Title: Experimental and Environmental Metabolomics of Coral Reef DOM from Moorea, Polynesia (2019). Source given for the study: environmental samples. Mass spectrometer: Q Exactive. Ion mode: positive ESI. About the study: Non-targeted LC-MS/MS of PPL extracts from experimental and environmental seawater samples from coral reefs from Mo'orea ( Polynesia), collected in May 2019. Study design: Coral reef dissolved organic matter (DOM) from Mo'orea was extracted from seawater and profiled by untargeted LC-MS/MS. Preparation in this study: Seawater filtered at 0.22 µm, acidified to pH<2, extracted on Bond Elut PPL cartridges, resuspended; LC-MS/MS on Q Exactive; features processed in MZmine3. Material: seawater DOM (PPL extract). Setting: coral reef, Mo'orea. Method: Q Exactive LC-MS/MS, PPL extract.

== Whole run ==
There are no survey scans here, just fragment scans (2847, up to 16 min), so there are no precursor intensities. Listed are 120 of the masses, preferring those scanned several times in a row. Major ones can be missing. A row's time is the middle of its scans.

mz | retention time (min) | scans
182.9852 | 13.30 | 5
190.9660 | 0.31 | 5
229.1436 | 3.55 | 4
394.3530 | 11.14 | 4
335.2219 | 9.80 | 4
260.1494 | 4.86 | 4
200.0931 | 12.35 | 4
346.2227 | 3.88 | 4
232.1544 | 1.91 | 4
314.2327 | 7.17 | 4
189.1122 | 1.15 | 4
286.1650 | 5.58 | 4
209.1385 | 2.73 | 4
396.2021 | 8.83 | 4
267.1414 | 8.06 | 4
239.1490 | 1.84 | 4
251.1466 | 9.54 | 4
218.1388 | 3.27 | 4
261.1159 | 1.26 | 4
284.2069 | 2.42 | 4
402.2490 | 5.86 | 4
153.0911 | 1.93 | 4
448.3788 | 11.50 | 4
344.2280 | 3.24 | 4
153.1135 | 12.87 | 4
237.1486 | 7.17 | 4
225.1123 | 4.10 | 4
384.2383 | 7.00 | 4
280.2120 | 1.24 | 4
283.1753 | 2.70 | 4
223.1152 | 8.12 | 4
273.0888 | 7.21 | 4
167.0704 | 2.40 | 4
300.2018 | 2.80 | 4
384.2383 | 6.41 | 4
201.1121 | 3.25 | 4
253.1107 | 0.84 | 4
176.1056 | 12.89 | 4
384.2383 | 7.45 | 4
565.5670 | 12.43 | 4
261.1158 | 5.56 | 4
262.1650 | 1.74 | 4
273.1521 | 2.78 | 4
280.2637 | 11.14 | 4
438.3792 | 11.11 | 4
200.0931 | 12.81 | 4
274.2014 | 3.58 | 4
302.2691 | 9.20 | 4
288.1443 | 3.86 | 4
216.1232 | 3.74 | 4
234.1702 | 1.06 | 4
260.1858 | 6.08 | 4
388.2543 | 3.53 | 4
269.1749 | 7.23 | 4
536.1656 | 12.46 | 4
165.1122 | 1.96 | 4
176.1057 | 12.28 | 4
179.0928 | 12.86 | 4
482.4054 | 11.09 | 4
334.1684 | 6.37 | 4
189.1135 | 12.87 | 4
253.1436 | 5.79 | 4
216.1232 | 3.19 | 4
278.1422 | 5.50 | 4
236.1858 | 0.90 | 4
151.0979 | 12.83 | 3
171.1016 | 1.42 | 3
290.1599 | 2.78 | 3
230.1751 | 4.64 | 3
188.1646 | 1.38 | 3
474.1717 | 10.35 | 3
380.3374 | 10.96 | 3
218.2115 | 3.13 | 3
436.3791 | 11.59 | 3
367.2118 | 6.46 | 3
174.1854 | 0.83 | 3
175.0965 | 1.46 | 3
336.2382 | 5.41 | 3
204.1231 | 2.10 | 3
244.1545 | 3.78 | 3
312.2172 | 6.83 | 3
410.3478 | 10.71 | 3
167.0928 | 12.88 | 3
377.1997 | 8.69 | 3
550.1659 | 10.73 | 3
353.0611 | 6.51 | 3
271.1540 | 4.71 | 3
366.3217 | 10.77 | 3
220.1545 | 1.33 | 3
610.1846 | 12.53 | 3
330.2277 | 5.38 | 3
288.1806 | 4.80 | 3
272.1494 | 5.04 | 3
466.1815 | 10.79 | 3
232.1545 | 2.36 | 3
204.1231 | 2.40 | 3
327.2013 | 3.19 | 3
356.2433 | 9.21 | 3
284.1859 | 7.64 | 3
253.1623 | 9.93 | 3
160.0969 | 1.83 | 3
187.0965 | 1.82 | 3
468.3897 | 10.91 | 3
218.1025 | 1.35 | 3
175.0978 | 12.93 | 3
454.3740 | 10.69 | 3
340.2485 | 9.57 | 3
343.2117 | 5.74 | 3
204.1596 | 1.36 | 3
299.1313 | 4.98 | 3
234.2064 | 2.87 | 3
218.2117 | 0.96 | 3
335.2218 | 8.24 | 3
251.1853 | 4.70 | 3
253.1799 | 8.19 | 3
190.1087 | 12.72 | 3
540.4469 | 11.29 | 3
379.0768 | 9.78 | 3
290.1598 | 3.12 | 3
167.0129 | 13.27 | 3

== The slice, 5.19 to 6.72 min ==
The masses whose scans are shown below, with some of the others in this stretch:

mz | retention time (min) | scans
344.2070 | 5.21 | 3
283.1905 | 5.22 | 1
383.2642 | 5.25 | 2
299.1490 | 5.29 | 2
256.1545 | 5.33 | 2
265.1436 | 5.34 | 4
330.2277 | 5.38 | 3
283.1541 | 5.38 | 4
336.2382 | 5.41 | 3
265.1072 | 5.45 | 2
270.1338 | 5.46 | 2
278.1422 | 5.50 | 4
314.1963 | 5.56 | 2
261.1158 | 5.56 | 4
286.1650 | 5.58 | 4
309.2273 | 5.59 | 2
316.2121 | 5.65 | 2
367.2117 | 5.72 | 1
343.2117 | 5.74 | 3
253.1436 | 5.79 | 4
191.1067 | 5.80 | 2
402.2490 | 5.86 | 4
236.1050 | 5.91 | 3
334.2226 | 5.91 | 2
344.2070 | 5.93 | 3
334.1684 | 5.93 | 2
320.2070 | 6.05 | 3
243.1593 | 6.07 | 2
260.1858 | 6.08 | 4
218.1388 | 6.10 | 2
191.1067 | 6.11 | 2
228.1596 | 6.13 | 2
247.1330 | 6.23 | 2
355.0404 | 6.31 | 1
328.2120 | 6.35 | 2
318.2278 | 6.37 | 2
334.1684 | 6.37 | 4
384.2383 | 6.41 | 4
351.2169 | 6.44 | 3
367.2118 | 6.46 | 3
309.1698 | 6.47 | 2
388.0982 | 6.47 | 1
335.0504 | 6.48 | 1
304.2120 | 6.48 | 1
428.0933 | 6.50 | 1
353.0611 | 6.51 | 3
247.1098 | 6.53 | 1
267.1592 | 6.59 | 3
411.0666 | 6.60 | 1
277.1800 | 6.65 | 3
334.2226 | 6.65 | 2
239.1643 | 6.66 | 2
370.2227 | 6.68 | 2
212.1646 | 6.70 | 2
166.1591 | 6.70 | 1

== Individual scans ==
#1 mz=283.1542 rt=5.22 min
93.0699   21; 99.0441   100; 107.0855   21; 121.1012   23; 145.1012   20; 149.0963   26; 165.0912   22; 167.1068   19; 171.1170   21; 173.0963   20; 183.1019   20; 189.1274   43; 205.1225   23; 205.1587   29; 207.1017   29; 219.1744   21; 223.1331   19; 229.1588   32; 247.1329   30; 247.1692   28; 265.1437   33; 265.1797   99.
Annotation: Likely formula C15H22O5 ([M+H]+, ion C15H23O5+). Confidence 0.70.
Fragment ions:
265.1437 C15H21O4+ (loss of H2O)
247.1329 C15H19O3+ (loss of 2 H2O)
223.1331 C13H19O3+ (loss of C2H4O2)
207.1017 C12H15O3+ (loss of C3H8O2)
205.1587 C14H21O+ (loss of CH2O4)
205.1225 C13H17O2+ (loss of C2H6O3)
189.1274 C13H17O+ (loss of C2H6O4)
183.1019 C10H15O3+
173.0963 C12H13O+
171.1170 C13H15+
167.1068 C10H15O2+
165.0912 C10H13O2+
145.1012 C11H13+
107.0855 C8H11+
99.0441 C5H7O2+
93.0699 C7H9+

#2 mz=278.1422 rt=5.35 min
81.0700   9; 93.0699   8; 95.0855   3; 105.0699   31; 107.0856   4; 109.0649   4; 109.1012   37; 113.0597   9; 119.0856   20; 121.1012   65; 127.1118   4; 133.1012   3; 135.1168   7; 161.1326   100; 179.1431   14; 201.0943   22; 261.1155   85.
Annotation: Likely formula C12H20O4S ([M+NH4]+, ion C12H24NO4S+). Confidence 0.87.
Fragment ions:
261.1155 C12H21O4S+ (loss of NH3)
201.0943 C10H17O2S+ (loss of C2H7NO2)
179.1431 C12H19O+
135.1168 C10H15+
127.1118 C8H15O+
119.0856 C9H11+
113.0597 C6H9O2+
109.1012 C8H13+
105.0699 C8H9+
93.0699 C7H9+
81.0700 C6H9+

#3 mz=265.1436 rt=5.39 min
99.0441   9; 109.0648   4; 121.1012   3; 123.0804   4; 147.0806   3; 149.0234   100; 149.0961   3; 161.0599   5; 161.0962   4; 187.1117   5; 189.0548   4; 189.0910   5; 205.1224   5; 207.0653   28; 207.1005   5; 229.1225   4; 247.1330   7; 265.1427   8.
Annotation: Ion formula probably C15H21O4+. A better scan would help confirm this. Confidence 0.89.
Fragment ions:
265.1427 C15H21O4+ (precursor)
247.1330 C15H19O3+ (loss of H2O)
229.1225 C15H17O2+ (loss of 2 H2O)
207.0653 C11H11O4+ (loss of C4H10)
205.1224 C13H17O2+ (loss of C2H4O2)
189.0910 C12H13O2+ (loss of C3H8O2)
187.1117 C13H15O+ (loss of C2H6O3)
161.0599 C10H9O2+
149.0234 C8H5O3+
99.0441 C5H7O2+

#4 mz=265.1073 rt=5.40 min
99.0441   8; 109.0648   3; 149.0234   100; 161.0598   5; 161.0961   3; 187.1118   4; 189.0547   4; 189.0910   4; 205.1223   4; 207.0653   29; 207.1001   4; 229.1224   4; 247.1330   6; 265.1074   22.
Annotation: Likely formula C14H16O5 ([M+H]+, ion C14H17O5+). Confidence 0.86.
Fragment ions:
265.1074 C14H17O5+ (precursor)
207.0653 C11H11O4+ (loss of C3H6O)
189.0910 C12H13O2+ (loss of C2H4O3)
189.0547 C11H9O3+ (loss of C3H8O2)
187.1118 C13H15O+ (loss of CH2O4)
161.0598 C10H9O2+
149.0234 C8H5O3+
99.0441 C5H7O2+

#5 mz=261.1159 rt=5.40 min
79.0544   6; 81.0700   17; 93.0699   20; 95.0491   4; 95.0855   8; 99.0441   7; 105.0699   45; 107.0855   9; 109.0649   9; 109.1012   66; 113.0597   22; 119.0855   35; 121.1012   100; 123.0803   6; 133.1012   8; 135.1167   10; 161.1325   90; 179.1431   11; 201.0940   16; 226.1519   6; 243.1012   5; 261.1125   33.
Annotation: Appears at about the same time as scan 2, and together they fit one molecule, C12H20O4S, as [M+NH4]+ there and [M+H]+ here. That would make the ion C12H21O4S+.
Fragment ions:
201.0940 C10H17O2S+ (loss of C2H4O2)
179.1431 C12H19O+ (loss of H2O3S)
161.1325 C12H17+
135.1167 C10H15+
119.0855 C9H11+
113.0597 C6H9O2+
109.1012 C8H13+
109.0649 C7H9O+
107.0855 C8H11+
105.0699 C8H9+
99.0441 C5H7O2+
95.0855 C7H11+
95.0491 C6H7O+
93.0699 C7H9+
81.0700 C6H9+
79.0544 C6H7+

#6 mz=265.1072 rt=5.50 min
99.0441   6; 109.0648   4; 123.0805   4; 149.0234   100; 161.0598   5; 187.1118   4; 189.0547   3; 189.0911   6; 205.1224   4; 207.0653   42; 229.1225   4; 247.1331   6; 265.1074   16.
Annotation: Likely formula C14H16O5 ([M+H]+, ion C14H17O5+). Confidence 0.86.
Fragment ions:
265.1074 C14H17O5+ (precursor)
207.0653 C11H11O4+ (loss of C3H6O)
189.0911 C12H13O2+ (loss of C2H4O3)
161.0598 C10H9O2+
149.0234 C8H5O3+
109.0648 C7H9O+
99.0441 C5H7O2+

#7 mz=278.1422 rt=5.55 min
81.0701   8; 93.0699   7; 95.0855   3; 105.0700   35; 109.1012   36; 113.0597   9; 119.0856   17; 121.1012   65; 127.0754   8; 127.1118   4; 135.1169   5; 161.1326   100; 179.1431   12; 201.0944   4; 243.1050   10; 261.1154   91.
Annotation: Likely formula C12H20O4S ([M+NH4]+, ion C12H24NO4S+). Confidence 0.87.
Fragment ions:
261.1154 C12H21O4S+ (loss of NH3)
243.1050 C12H19O3S+ (loss of H2O + NH3)
179.1431 C12H19O+
135.1169 C10H15+
127.1118 C8H15O+
127.0754 C7H11O2+
119.0856 C9H11+
113.0597 C6H9O2+
109.1012 C8H13+
105.0700 C8H9+
93.0699 C7H9+
81.0701 C6H9+

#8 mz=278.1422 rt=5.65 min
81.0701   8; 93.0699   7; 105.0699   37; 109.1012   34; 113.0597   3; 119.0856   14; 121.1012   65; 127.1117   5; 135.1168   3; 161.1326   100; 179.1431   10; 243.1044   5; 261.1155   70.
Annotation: Likely formula C12H20O4S ([M+NH4]+, ion C12H24NO4S+). Confidence 0.87.
Fragment ions:
261.1155 C12H21O4S+ (loss of NH3)
243.1044 C12H19O3S+ (loss of H2O + NH3)
179.1431 C12H19O+
127.1117 C8H15O+
119.0856 C9H11+
109.1012 C8H13+
105.0699 C8H9+
93.0699 C7H9+
81.0701 C6H9+

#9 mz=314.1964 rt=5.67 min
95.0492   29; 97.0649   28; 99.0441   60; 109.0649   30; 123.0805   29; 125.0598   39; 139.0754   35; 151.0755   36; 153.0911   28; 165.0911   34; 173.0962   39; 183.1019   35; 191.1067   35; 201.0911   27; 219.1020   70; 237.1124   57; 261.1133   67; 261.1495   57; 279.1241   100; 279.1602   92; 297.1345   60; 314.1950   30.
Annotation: Likely formula C16H24O5 ([M+NH4]+, ion C16H28NO5+). Confidence 0.88.
Fragment ions:
314.1950 C16H28NO5+ (precursor)
279.1602 C16H23O4+ (loss of H2O + NH3)
261.1495 C16H21O3+ (loss of 2 H2O + NH3)
237.1124 C13H17O4+
219.1020 C13H15O3+
201.0911 C13H13O2+
183.1019 C10H15O3+
165.0911 C10H13O2+
153.0911 C9H13O2+
151.0755 C9H11O2+
139.0754 C8H11O2+
125.0598 C7H9O2+
109.0649 C7H9O+
99.0441 C5H7O2+
97.0649 C6H9O+
95.0492 C6H7O+

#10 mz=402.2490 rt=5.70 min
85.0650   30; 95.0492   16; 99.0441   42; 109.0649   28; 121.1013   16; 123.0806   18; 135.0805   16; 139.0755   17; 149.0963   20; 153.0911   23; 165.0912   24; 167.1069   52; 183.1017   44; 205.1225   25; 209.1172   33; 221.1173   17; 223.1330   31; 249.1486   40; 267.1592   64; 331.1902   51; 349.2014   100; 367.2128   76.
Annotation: Likely formula C20H32O7 ([M+NH4]+, ion C20H36NO7+). Confidence 0.84.
Fragment ions:
367.2128 C20H31O6+ (loss of H2O + NH3)
349.2014 C20H29O5+ (loss of 2 H2O + NH3)
331.1902 C20H27O4+
267.1592 C15H23O4+
223.1330 C13H19O3+
221.1173 C13H17O3+
209.1172 C12H17O3+
205.1225 C13H17O2+
183.1017 C10H15O3+
167.1069 C10H15O2+
165.0912 C10H13O2+
153.0911 C9H13O2+
139.0755 C8H11O2+
109.0649 C7H9O+
99.0441 C5H7O2+
95.0492 C6H7O+
85.0650 C5H9O+

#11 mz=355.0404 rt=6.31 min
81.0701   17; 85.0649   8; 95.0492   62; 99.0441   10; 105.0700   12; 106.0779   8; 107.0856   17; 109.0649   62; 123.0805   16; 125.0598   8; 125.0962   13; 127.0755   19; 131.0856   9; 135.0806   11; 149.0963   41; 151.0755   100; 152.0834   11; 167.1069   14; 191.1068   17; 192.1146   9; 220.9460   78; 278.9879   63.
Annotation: Tentative formulas, best first: C13H16BrN4O3+, score 0.26; C16H16ClO5S+, score 0.11. Low-mass fragments fit 151.0755 C9H11O2+, 131.0856 C10H11+, 127.0755 C7H11O2+, 125.0962 C8H13O+, 125.0598 C7H9O2+, 109.0649 C7H9O+, 107.0856 C8H11+, 105.0700 C8H9+, 99.0441 C5H7O2+, 95.0492 C6H7O+, 85.0649 C5H9O+, 81.0701 C6H9+.

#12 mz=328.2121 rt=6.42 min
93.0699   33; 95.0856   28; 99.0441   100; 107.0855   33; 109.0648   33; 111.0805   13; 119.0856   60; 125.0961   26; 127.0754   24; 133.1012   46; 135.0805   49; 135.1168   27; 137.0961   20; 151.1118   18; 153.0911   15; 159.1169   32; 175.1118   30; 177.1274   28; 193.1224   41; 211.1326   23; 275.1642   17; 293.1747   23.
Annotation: Composition C17H30NO5+; not identified further. Confidence 1.00.
Fragment ions:
293.1747 C17H25O4+ (loss of H2O + NH3)
275.1642 C17H23O3+ (loss of 2 H2O + NH3)
211.1326 C12H19O3+
193.1224 C12H17O2+
177.1274 C12H17O+
175.1118 C12H15O+
159.1169 C12H15+
153.0911 C9H13O2+
151.1118 C10H15O+
137.0961 C9H13O+
135.1168 C10H15+
127.0754 C7H11O2+
125.0961 C8H13O+
119.0856 C9H11+
111.0805 C7H11O+
109.0648 C7H9O+
107.0855 C8H11+
99.0441 C5H7O2+
95.0856 C7H11+
93.0699 C7H9+

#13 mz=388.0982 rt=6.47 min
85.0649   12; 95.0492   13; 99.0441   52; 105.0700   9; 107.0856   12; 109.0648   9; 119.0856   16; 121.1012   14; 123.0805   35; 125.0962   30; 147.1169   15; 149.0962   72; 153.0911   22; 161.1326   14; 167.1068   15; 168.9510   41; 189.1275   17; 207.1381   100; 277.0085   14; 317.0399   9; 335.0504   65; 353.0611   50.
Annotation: Tentative formulas, best first: C17H23ClNO5S+, score 0.11. Neutral losses: H2O + NH3 to 353.0611. Low-mass fragments fit 167.1068 C10H15O2+, 161.1326 C12H17+, 153.0911 C9H13O2+, 147.1169 C11H15+, 125.0962 C8H13O+, 119.0856 C9H11+, 109.0648 C7H9O+, 107.0856 C8H11+, 105.0700 C8H9+, 99.0441 C5H7O2+, 95.0492 C6H7O+, 85.0649 C5H9O+.

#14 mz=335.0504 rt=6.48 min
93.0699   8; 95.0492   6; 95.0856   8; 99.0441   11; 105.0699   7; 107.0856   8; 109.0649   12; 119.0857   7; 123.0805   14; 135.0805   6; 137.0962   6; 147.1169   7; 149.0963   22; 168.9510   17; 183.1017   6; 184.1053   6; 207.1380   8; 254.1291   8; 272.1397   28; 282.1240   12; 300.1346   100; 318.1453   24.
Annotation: Low-mass fragments fit 119.0857 C9H11+, 109.0649 C7H9O+, 107.0856 C8H11+, 105.0699 C8H9+, 99.0441 C5H7O2+, 95.0856 C7H11+, 95.0492 C6H7O+, 93.0699 C7H9+.

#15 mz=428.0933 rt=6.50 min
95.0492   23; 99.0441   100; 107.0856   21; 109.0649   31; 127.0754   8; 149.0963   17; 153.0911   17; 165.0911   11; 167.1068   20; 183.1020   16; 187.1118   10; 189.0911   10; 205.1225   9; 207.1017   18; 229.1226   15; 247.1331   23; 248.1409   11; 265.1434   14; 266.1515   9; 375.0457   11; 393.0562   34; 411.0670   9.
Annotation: Tentative formulas, best first: C19H23ClNO6S+, score 0.16. Neutral losses: H2O + NH3 to 393.0562. Low-mass fragments fit 167.1068 C10H15O2+, 165.0911 C10H13O2+, 153.0911 C9H13O2+, 127.0754 C7H11O2+, 109.0649 C7H9O+, 107.0856 C8H11+, 99.0441 C5H7O2+, 95.0492 C6H7O+.

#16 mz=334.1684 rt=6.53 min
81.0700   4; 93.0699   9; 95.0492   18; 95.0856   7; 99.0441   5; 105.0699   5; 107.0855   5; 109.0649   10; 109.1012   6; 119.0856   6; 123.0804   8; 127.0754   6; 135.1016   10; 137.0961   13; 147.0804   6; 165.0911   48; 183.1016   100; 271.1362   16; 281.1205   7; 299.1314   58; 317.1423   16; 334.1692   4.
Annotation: Likely formula C15H24O5S ([M+NH4]+, ion C15H28NO5S+). Confidence 0.96.
Fragment ions:
334.1692 C15H28NO5S+ (precursor)
317.1423 C15H25O5S+ (loss of NH3)
299.1314 C15H23O4S+ (loss of H2O + NH3)
281.1205 C15H21O3S+ (loss of 2 H2O + NH3)
271.1362 C14H23O3S+ (loss of CH5NO2)
183.1016 C10H15O3+
165.0911 C10H13O2+
147.0804 C10H11O+
137.0961 C9H13O+
135.1016 C6H15O3+
127.0754 C7H11O2+
119.0856 C9H11+
109.1012 C8H13+
109.0649 C7H9O+
107.0855 C8H11+
105.0699 C8H9+
99.0441 C5H7O2+
95.0856 C7H11+
95.0492 C6H7O+
93.0699 C7H9+
81.0700 C6H9+

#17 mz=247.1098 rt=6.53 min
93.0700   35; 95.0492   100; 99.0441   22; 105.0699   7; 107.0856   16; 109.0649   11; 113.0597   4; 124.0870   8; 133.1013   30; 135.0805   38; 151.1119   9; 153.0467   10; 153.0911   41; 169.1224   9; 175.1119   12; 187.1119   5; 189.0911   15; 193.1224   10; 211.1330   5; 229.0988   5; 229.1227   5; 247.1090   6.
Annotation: Ion formula probably C13H20KO2+. This ion alone may not settle the call. Confidence 0.64.
Fragment ions:
247.1090 C13H20KO2+ (precursor)
229.0988 C13H18KO+ (loss of H2O)
193.1224 C12H17O2+ (loss of CH3K)
175.1119 C12H15O+
169.1224 C10H17O2+ (loss of C3H3K)
153.0911 C9H13O2+ (loss of C4H7K)
151.1119 C10H15O+ (loss of C3H5KO)
113.0597 C6H9O2+
109.0649 C7H9O+
107.0856 C8H11+
105.0699 C8H9+
99.0441 C5H7O2+
95.0492 C6H7O+
93.0700 C7H9+

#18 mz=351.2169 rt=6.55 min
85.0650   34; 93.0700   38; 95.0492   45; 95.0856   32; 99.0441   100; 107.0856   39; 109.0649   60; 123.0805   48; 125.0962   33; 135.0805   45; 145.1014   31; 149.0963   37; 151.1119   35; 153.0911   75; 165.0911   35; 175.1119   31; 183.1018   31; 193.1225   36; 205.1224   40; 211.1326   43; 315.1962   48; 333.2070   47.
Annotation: Composition C20H31O5+; not identified further. Confidence 1.00.
Fragment ions:
333.2070 C20H29O4+ (loss of H2O)
315.1962 C20H27O3+ (loss of 2 H2O)
211.1326 C12H19O3+
205.1224 C13H17O2+
193.1225 C12H17O2+
183.1018 C10H15O3+
175.1119 C12H15O+
165.0911 C10H13O2+
153.0911 C9H13O2+
151.1119 C10H15O+
145.1014 C11H13+
125.0962 C8H13O+
109.0649 C7H9O+
107.0856 C8H11+
99.0441 C5H7O2+
95.0856 C7H11+
95.0492 C6H7O+
93.0700 C7H9+
85.0650 C5H9O+

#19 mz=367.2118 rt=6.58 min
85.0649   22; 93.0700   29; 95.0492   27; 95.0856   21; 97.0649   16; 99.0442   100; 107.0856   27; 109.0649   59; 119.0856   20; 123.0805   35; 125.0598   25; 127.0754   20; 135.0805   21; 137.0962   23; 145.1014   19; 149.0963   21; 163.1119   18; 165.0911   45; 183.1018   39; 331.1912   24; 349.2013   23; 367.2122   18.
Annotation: Composition C20H31O6+; not identified further. A better scan would help confirm this. Confidence 0.96.
Fragment ions:
367.2122 C20H31O6+ (precursor)
349.2013 C20H29O5+ (loss of H2O)
331.1912 C20H27O4+ (loss of 2 H2O)
183.1018 C10H15O3+
165.0911 C10H13O2+
163.1119 C11H15O+
145.1014 C11H13+
137.0962 C9H13O+
127.0754 C7H11O2+
125.0598 C7H9O2+
119.0856 C9H11+
109.0649 C7H9O+
107.0856 C8H11+
99.0442 C5H7O2+
97.0649 C6H9O+
95.0856 C7H11+
95.0492 C6H7O+
93.0700 C7H9+
85.0649 C5H9O+

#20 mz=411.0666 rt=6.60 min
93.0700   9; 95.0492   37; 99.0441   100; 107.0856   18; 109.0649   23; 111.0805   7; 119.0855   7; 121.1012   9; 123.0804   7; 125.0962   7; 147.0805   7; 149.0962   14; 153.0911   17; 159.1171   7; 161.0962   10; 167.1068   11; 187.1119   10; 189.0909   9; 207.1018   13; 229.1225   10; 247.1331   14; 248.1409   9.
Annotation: Tentative formulas, best first: C16H20BrN4O4+, score 0.42; C19H20ClO6S+, score 0.21. Low-mass fragments fit 167.1068 C10H15O2+, 159.1171 C12H15+, 153.0911 C9H13O2+, 125.0962 C8H13O+, 119.0855 C9H11+, 111.0805 C7H11O+, 109.0649 C7H9O+, 107.0856 C8H11+, 99.0441 C5H7O2+, 95.0492 C6H7O+, 93.0700 C7H9+.

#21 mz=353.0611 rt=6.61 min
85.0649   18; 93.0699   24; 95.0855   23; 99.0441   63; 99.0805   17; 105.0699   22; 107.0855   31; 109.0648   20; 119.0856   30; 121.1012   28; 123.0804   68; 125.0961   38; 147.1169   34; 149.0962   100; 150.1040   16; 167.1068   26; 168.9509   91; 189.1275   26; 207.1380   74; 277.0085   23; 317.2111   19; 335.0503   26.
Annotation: Neutral losses: H2O to 335.0503. Low-mass fragments fit 147.1169 C11H15+, 125.0961 C8H13O+, 119.0856 C9H11+, 109.0648 C7H9O+, 107.0855 C8H11+, 105.0699 C8H9+, 99.0805 C6H11O+, 99.0441 C5H7O2+, 95.0855 C7H11+, 93.0699 C7H9+, 85.0649 C5H9O+.

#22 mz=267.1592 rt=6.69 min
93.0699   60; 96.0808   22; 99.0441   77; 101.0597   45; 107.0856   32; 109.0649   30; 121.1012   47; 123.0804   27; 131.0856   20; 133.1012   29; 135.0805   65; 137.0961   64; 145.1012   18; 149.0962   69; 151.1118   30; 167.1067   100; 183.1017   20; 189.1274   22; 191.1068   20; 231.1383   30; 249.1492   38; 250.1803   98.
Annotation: Composition C15H23O4+; not identified further. Confidence 1.00.
Fragment ions:
249.1492 C15H21O3+ (loss of H2O)
231.1383 C15H19O2+ (loss of 2 H2O)
191.1068 C12H15O2+ (loss of C3H8O2)
189.1274 C13H17O+ (loss of C2H6O3)
183.1017 C10H15O3+ (loss of C5H8O)
167.1067 C10H15O2+
151.1118 C10H15O+
145.1012 C11H13+
137.0961 C9H13O+
131.0856 C10H11+
109.0649 C7H9O+
107.0856 C8H11+
101.0597 C5H9O2+
99.0441 C5H7O2+
93.0699 C7H9+

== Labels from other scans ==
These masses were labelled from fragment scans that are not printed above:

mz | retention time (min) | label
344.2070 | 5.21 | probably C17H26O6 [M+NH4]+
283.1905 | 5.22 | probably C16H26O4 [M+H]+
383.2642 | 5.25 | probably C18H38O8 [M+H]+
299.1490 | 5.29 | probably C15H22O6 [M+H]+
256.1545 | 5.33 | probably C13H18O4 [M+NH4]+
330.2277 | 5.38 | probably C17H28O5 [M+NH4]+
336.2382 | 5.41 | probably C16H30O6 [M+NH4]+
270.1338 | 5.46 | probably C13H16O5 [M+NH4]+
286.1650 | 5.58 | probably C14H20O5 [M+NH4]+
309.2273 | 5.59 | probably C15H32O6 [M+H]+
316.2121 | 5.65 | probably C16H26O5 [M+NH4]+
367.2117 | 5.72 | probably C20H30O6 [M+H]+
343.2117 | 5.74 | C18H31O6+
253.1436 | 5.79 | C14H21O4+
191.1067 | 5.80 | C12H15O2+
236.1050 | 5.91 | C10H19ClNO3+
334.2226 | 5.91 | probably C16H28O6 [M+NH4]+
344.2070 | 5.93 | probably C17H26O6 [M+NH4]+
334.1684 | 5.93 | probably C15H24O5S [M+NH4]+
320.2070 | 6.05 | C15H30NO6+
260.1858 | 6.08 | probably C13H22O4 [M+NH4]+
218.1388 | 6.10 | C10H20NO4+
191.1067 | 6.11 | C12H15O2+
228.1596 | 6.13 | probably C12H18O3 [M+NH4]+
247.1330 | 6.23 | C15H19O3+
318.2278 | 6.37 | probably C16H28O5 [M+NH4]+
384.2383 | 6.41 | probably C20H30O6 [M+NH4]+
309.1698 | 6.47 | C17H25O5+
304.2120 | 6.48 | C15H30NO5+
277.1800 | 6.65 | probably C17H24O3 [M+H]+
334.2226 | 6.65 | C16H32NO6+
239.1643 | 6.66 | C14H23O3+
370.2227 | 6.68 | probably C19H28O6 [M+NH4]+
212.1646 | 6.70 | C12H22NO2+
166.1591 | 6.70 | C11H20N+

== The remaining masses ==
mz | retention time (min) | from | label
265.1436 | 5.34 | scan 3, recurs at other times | tentatively C15H21O4+ (perhaps background, or a peak's tail)
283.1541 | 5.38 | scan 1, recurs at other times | probably C15H22O5 [M+H]+ (perhaps background, or a peak's tail)
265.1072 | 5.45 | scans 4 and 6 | probably C14H16O5 [M+H]+
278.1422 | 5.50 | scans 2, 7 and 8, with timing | probably [M+NH4]+ of the molecule that gives 261.1158 (C12H20O4S)
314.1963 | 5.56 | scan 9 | probably C16H24O5 [M+NH4]+
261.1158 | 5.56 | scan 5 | probably C12H20O4S [M+H]+
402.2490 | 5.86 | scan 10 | probably C20H32O7 [M+NH4]+
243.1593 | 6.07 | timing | probably [M+H]+ of the molecule that gives 260.1858 (C13H22O4)
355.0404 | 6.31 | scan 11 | no label
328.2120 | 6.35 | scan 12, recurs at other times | C17H30NO5+ (perhaps background, or a peak's tail)
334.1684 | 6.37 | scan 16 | probably C15H24O5S [M+NH4]+
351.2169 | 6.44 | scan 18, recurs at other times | C20H31O5+ (perhaps background, or a peak's tail)
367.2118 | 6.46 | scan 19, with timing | probably [M+H]+ of the molecule that gives 384.2383 (C20H30O6)
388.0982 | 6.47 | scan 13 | no label
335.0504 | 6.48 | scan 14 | no label
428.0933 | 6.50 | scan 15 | no label
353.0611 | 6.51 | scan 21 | no label
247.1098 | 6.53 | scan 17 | tentatively C13H20KO2+
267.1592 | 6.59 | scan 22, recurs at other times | C15H23O4+ (perhaps background, or a peak's tail)
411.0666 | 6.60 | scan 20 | no label

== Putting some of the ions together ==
- At 5.56 min, 2 masses probably come from one molecule, C12H20O4S: 261.1158 [M+H]+ and 278.1422 [M+NH4]+.
- At 6.08 min, 2 masses probably come from one molecule, C13H22O4: 260.1858 [M+NH4]+ and 243.1593 [M+H]+.
- At 6.41 min, 2 masses probably come from one molecule, C20H30O6: 384.2383 [M+NH4]+ and 367.2118 [M+H]+.